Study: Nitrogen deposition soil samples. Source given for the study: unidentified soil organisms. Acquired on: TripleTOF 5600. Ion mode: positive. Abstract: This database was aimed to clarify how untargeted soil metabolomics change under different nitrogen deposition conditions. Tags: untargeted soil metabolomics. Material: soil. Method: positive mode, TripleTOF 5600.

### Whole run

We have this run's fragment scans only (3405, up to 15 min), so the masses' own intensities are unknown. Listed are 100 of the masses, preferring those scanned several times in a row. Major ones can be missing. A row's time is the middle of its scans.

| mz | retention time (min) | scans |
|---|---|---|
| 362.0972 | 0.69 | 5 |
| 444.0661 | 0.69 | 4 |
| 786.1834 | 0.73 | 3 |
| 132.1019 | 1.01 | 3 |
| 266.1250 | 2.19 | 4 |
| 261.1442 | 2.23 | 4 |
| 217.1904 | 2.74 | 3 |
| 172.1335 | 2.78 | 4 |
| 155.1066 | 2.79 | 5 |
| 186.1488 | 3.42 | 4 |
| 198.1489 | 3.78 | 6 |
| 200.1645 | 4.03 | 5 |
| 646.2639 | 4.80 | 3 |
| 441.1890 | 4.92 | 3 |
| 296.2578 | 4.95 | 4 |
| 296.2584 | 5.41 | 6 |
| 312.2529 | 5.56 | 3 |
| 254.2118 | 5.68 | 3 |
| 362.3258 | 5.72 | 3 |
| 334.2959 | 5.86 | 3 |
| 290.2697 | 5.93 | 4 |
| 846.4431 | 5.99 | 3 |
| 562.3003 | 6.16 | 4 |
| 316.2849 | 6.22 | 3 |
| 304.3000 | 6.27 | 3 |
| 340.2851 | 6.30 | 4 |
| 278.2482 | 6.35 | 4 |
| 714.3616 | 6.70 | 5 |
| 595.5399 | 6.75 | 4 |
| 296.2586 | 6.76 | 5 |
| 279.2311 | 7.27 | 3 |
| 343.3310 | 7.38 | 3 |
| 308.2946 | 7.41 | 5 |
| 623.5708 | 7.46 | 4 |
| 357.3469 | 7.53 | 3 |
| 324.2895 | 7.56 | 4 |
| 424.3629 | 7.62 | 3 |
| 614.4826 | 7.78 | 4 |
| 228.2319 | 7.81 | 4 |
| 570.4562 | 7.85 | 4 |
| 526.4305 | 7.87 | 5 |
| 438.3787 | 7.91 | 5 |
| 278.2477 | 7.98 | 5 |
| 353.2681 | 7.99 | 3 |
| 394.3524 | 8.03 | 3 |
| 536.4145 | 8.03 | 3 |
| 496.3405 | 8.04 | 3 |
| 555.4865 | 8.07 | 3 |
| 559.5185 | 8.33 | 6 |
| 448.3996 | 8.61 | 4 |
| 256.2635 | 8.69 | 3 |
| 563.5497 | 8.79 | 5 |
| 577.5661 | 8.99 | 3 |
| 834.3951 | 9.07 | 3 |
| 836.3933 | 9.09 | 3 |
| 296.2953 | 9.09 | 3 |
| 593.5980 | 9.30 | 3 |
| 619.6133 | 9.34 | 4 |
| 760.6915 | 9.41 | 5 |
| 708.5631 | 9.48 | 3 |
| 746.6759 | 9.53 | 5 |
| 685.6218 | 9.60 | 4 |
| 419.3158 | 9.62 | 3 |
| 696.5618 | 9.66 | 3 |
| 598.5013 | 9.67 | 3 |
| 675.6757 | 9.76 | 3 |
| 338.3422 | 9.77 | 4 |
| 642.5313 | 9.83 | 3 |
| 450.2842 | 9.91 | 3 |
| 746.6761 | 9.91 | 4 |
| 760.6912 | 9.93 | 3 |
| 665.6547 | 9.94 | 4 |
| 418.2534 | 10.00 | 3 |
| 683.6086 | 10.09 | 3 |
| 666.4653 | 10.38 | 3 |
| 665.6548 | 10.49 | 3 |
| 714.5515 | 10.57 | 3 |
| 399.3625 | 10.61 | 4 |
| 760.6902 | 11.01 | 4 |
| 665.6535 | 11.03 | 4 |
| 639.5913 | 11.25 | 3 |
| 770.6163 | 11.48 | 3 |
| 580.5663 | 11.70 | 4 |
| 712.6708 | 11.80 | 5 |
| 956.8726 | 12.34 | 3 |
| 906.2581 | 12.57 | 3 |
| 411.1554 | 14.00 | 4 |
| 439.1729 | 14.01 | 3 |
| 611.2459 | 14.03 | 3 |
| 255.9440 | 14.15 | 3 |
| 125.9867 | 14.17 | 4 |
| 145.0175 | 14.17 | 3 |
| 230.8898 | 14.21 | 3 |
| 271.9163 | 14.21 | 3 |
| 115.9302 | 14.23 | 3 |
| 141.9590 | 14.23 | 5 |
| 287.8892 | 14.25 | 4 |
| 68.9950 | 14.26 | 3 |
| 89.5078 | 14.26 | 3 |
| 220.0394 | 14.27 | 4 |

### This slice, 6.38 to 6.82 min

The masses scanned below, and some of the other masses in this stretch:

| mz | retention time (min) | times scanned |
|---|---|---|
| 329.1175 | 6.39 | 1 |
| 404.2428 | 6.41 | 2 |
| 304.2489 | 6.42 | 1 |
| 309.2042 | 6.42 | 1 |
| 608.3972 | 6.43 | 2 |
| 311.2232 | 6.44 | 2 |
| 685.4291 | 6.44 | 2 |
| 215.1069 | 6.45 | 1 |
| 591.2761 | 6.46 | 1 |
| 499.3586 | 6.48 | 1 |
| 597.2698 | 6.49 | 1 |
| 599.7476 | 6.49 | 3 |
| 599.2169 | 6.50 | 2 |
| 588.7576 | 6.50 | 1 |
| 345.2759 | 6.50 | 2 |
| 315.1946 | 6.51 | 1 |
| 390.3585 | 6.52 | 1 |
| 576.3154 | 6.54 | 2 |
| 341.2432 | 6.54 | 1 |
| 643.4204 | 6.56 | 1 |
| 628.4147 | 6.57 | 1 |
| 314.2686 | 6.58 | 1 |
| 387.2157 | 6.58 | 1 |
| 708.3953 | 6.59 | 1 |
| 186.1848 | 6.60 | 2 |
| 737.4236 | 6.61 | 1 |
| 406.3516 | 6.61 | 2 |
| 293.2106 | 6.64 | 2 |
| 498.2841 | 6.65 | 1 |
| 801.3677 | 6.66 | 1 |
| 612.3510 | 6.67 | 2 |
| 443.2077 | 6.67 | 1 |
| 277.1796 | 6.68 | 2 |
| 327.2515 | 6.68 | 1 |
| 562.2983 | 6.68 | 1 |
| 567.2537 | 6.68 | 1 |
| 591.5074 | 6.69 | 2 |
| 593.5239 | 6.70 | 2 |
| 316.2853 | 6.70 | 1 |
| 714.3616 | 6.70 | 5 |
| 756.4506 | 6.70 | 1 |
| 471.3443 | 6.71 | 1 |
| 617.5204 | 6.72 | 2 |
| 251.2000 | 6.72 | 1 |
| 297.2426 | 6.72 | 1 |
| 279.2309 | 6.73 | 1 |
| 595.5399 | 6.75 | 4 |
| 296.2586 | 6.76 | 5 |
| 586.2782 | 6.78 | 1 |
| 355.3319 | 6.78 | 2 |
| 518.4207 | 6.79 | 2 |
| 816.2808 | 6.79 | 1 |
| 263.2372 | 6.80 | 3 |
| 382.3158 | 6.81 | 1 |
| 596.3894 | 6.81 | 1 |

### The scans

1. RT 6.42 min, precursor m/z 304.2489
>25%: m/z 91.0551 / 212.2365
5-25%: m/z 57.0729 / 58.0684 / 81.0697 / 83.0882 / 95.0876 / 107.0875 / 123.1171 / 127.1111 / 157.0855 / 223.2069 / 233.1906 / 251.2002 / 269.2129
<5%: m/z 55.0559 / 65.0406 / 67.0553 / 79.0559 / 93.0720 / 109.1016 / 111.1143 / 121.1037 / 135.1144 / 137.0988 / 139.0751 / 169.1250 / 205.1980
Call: Best ion formula, uncertain: C16H34NO4+. Estimated probability 0.51.
Peak formulas, by exact mass: 81.0697 C6H9+; 91.0551 C7H7+; 109.1016 C8H13+; 123.1171 C9H15+; 127.1111 C8H15O+; 139.0751 C8H11O2+; 157.0855 C8H13O3+; 212.2365 C14H30N+; 223.2069 C15H27O+; 233.1906 C16H25O+; 251.2002 C16H27O2+; 269.2129 C16H29O3+

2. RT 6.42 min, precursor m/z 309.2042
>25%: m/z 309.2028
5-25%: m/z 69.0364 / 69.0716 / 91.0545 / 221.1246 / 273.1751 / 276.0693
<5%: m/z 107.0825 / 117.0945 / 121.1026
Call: Best ion formula, uncertain: C18H29O4+. This scan alone may not settle the call.

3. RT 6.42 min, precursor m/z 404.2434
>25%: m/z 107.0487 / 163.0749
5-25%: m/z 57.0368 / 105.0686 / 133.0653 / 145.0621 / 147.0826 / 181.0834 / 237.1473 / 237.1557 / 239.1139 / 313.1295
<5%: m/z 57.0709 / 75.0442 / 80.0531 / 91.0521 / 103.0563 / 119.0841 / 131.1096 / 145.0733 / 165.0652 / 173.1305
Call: Composition C23H34NO5+; not identified further. Estimated probability 0.98.
Peak formulas, by exact mass: 75.0442 C3H7O2+; 105.0686 C8H9+; 107.0487 C7H7O+; 119.0841 C9H11+; 133.0653 C9H9O+; 163.0749 C10H11O2+; 237.1473 C14H21O3+

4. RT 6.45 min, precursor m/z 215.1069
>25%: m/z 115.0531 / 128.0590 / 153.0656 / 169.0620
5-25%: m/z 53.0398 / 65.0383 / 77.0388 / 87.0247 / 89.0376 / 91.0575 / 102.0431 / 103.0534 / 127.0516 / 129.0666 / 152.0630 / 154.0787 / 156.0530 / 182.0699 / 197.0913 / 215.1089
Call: Fragments with one fitting formula: 77.0388 C6H5+, 53.0398 C4H5+. No confident formula. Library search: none.

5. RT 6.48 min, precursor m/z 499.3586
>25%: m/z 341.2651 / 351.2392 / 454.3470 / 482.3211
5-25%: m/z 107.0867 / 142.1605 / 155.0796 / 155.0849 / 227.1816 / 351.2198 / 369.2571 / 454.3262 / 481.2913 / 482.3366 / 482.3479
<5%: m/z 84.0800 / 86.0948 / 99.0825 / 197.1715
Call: Fragments with one fitting formula: 142.1605 C9H20N+, 107.0867 C8H11+. No confident formula. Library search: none.

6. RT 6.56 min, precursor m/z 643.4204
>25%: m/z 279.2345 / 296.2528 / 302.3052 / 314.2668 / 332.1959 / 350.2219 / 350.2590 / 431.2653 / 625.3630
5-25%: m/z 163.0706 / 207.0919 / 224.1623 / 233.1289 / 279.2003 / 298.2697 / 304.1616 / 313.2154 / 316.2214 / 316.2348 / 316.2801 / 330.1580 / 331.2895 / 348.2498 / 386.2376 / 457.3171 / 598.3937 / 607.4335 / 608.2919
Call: No confident formula. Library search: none.

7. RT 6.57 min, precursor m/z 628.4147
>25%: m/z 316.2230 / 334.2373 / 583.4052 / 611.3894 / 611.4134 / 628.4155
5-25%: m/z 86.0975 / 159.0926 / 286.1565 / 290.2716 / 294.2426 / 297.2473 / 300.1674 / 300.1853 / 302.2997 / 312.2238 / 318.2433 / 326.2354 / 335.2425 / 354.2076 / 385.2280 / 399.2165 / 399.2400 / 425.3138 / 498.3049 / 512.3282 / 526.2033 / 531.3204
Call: Mass differences fit NH3 to 611.3894. Fragments with one fitting formula: 86.0975 C5H12N+. No confident formula. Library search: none.

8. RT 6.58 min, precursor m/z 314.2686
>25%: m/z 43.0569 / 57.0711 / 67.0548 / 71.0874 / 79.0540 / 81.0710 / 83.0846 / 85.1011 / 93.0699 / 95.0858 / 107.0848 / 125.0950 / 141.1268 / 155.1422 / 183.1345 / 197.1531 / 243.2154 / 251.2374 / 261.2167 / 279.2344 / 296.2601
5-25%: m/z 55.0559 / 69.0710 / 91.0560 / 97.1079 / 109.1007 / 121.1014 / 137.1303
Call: Composition C18H36NO3+; not identified further. Estimated probability 1.00.
Peak formulas, by exact mass: 57.0711 C4H9+; 67.0548 C5H7+; 69.0710 C5H9+; 79.0540 C6H7+; 81.0710 C6H9+; 83.0846 C6H11+; 85.1011 C6H13+; 93.0699 C7H9+; 95.0858 C7H11+; 107.0848 C8H11+; 109.1007 C8H13+; 121.1014 C9H13+; 125.0950 C8H13O+; 141.1268 C9H17O+; 155.1422 C10H19O+; 197.1531 C12H21O2+; 251.2374 C17H31O+; 279.2344 C18H31O2+; 296.2601 C18H34NO2+

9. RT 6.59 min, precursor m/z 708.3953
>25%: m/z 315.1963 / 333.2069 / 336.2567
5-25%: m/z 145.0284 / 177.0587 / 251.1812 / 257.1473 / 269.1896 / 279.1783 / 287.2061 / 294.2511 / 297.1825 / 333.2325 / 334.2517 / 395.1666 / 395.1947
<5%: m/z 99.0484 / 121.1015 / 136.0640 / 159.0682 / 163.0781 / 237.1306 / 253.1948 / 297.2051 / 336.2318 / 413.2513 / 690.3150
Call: Best ion formula, uncertain: C37H58NO12+. Estimated probability 0.81.
Possible structures for C37H54O12 [M+NH4]+ (probability): 0.14 Moriniafungin, COC1C(C)OC(OCC23CC4C(C)CCC4C4(C=O)CC2C=C(C(C)C)C43C(=O)O)C(O)C12OC(=O)C(CCCCCCCC(=O)O)O2; 0.86 something else
Peak formulas, by exact mass: 145.0284 C9H5O2+; 251.1812 C19H23+; 269.1896 C19H25O+; 279.1783 C13H27O6+; 297.1825 C20H25O2+; 315.1963 C20H27O3+; 333.2069 C20H29O4+; 334.2517 C24H32N+; 395.1666 C20H27O8+

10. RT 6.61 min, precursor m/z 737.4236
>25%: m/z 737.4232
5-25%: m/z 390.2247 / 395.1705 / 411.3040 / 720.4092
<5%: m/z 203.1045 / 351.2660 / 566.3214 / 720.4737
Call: No confident formula. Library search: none.

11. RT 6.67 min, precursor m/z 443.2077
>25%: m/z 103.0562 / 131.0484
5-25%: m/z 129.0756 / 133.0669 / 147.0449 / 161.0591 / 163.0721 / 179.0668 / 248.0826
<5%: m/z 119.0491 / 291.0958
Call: Composition C25H31O7+; not identified further. Estimated probability 0.96.
Peak formulas, by exact mass: 131.0484 C9H7O+; 147.0449 C9H7O2+; 161.0591 C10H9O2+

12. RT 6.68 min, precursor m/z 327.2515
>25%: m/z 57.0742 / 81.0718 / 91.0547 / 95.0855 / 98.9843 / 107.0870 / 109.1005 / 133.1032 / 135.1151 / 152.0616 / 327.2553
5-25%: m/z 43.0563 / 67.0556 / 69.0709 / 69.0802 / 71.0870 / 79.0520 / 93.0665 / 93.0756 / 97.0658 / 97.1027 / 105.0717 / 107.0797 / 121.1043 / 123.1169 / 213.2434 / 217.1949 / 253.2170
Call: Likely formula C19H34O4 ([M+H]+, ion C19H35O4+).

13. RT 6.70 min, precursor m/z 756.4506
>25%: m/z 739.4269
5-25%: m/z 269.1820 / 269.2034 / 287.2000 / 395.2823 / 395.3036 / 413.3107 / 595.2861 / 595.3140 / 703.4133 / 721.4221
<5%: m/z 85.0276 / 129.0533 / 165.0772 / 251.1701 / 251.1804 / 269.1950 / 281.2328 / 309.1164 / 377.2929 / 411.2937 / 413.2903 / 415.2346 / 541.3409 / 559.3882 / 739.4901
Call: Mass differences fit NH3 to 739.4269. No confident formula. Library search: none.

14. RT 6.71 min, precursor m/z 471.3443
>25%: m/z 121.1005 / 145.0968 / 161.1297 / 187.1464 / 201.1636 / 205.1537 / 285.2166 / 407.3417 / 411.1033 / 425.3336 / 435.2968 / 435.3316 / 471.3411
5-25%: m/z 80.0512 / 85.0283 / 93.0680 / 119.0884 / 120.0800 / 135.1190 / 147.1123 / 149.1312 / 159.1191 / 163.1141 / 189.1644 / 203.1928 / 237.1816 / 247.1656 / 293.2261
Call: Fragments with one fitting formula: 85.0283 C4H5O2+. Candidate ion formulas, none certain: C25H47N2O6+, score 0.12. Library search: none.

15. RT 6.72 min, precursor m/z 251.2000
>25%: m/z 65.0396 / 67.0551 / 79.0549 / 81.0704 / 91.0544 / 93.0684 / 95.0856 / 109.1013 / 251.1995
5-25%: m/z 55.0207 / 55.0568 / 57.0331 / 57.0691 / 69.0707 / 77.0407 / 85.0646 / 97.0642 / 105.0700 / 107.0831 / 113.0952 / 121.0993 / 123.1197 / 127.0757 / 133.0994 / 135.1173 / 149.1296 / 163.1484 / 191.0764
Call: Composition C16H27O2+; not identified further. Estimated probability 1.00. Likely class: Fatty Acyls.
Peak formulas, by exact mass: 57.0331 C3H5O+; 57.0691 C4H9+; 65.0396 C5H5+; 67.0551 C5H7+; 69.0707 C5H9+; 79.0549 C6H7+; 81.0704 C6H9+; 85.0646 C5H9O+; 91.0544 C7H7+; 93.0684 C7H9+; 95.0856 C7H11+; 97.0642 C6H9O+; 105.0700 C8H9+; 109.1013 C8H13+; 113.0952 C7H13O+; 127.0757 C7H11O2+; 135.1173 C10H15+; 163.1484 C12H19+; 251.1995 C16H27O2+ (precursor)

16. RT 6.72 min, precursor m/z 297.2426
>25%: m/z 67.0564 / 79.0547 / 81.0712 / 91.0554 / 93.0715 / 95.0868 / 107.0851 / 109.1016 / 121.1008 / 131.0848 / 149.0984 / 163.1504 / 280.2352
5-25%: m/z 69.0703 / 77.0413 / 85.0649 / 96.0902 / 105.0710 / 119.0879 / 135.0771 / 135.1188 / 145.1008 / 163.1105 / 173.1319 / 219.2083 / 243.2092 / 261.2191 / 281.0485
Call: Composition C18H33O3+; not identified further. Estimated probability 0.99.
Peak formulas, by exact mass: 69.0703 C5H9+; 79.0547 C6H7+; 81.0712 C6H9+; 85.0649 C5H9O+; 91.0554 C7H7+; 95.0868 C7H11+; 105.0710 C8H9+; 107.0851 C8H11+; 109.1016 C8H13+; 121.1008 C9H13+; 131.0848 C10H11+; 145.1008 C11H13+; 163.1105 C11H15O+; 243.2092 C18H27+; 261.2191 C18H29O+

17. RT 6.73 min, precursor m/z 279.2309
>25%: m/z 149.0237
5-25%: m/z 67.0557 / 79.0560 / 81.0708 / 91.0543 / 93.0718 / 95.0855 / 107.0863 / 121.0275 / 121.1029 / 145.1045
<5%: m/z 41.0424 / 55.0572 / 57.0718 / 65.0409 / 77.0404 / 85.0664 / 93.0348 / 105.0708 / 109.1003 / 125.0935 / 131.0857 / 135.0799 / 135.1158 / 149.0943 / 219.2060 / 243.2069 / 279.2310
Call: Composition C18H31O2+; not identified further. This ion alone may not settle the call. Much of the strong signal is not assigned to this ion.

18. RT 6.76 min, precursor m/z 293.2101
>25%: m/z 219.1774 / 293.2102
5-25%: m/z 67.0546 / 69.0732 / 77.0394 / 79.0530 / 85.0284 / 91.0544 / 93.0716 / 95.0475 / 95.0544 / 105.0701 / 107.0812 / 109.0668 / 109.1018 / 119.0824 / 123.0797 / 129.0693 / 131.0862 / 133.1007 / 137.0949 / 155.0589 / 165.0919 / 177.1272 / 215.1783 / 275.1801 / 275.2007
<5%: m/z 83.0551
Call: Composition C16H30NaO3+; not identified further. This ion alone may not settle the call.

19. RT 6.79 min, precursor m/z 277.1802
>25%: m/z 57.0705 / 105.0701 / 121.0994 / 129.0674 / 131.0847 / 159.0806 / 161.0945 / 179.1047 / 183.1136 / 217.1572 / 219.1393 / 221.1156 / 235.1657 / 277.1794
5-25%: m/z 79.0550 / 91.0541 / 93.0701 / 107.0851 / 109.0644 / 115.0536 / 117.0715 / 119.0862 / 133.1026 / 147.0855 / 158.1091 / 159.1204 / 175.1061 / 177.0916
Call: Likely formula C17H24O3 ([M+H]+, ion C17H25O3+). Estimated probability 0.84.
Peak formulas, by exact mass: 57.0705 C4H9+; 79.0550 C6H7+; 91.0541 C7H7+; 93.0701 C7H9+; 105.0701 C8H9+; 107.0851 C8H11+; 109.0644 C7H9O+; 115.0536 C9H7+; 119.0862 C9H11+; 131.0847 C10H11+; 133.1026 C10H13+; 159.0806 C11H11O+; 177.0916 C11H13O2+; 217.1572 C15H21O+; 219.1393 C14H19O2+; 221.1156 C13H17O3+; 277.1794 C17H25O3+ (precursor)

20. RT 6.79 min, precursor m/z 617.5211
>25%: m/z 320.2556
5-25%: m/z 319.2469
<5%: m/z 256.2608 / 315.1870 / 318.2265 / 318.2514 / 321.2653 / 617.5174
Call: Best ion formula, uncertain: C36H70N2NaO4+. Estimated probability 0.68.

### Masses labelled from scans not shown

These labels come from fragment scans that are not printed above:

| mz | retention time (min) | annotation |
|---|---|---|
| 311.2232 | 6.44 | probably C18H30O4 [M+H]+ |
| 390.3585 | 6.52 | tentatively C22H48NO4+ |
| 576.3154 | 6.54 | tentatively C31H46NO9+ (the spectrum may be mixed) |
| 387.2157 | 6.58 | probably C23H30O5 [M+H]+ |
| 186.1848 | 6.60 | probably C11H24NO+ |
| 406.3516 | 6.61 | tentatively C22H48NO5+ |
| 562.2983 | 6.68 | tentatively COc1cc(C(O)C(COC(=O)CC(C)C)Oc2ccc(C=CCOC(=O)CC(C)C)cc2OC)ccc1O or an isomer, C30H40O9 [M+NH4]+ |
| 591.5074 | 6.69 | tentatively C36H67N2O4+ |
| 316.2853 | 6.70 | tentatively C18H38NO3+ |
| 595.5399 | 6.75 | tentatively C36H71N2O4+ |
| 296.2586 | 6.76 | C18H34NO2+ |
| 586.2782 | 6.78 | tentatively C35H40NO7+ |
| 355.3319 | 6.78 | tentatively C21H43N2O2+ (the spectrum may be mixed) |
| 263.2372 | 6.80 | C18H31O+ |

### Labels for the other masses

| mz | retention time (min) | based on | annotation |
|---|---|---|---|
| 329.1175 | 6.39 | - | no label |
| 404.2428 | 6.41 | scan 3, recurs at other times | C23H34NO5+ (perhaps background, or a peak's tail) |
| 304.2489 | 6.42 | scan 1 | tentatively C16H34NO4+ |
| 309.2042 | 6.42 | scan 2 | tentatively C18H29O4+ |
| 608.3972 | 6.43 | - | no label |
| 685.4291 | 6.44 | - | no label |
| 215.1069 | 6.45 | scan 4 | no label |
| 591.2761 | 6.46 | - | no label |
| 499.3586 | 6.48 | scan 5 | no label |
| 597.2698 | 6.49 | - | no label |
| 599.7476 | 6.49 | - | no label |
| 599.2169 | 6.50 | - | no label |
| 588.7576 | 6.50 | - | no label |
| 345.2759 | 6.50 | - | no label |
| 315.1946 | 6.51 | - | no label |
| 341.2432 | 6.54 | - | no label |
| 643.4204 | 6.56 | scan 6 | no label |
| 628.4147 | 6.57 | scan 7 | no label |
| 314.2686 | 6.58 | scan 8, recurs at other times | C18H36NO3+ (perhaps background, or a peak's tail) |
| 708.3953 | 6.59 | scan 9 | tentatively C37H58NO12+ |
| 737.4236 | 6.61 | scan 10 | no label |
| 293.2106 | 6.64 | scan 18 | probably C16H30NaO3+ |
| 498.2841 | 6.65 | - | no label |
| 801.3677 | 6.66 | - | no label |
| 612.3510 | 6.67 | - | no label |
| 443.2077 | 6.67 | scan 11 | C25H31O7+ |
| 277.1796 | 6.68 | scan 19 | probably C17H24O3 [M+H]+ |
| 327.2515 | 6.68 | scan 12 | probably C19H34O4 [M+H]+ |
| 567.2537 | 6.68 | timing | probably [M+Na]+ of the molecule that gives 562.2983 (C30H40O9) |
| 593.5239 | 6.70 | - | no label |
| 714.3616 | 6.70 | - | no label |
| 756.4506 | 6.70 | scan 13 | no label |
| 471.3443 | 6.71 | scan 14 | no label |
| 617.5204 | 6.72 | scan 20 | tentatively C36H70N2NaO4+ |
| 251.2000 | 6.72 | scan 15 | C16H27O2+ |
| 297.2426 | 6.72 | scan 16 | C18H33O3+ |
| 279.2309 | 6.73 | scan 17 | probably C18H31O2+ (the spectrum may be mixed) |
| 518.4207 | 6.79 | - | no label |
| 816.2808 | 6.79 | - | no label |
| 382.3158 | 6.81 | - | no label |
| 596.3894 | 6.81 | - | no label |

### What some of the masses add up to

- At 6.68 min, 2 masses probably come from one molecule, tentatively COc1cc(C(O)C(COC(=O)CC(C)C)Oc2ccc(C=CCOC(=O)CC(C)C)cc2OC)ccc1O or an isomer (C30H40O9): 562.2983 [M+NH4]+ and 567.2537 [M+Na]+.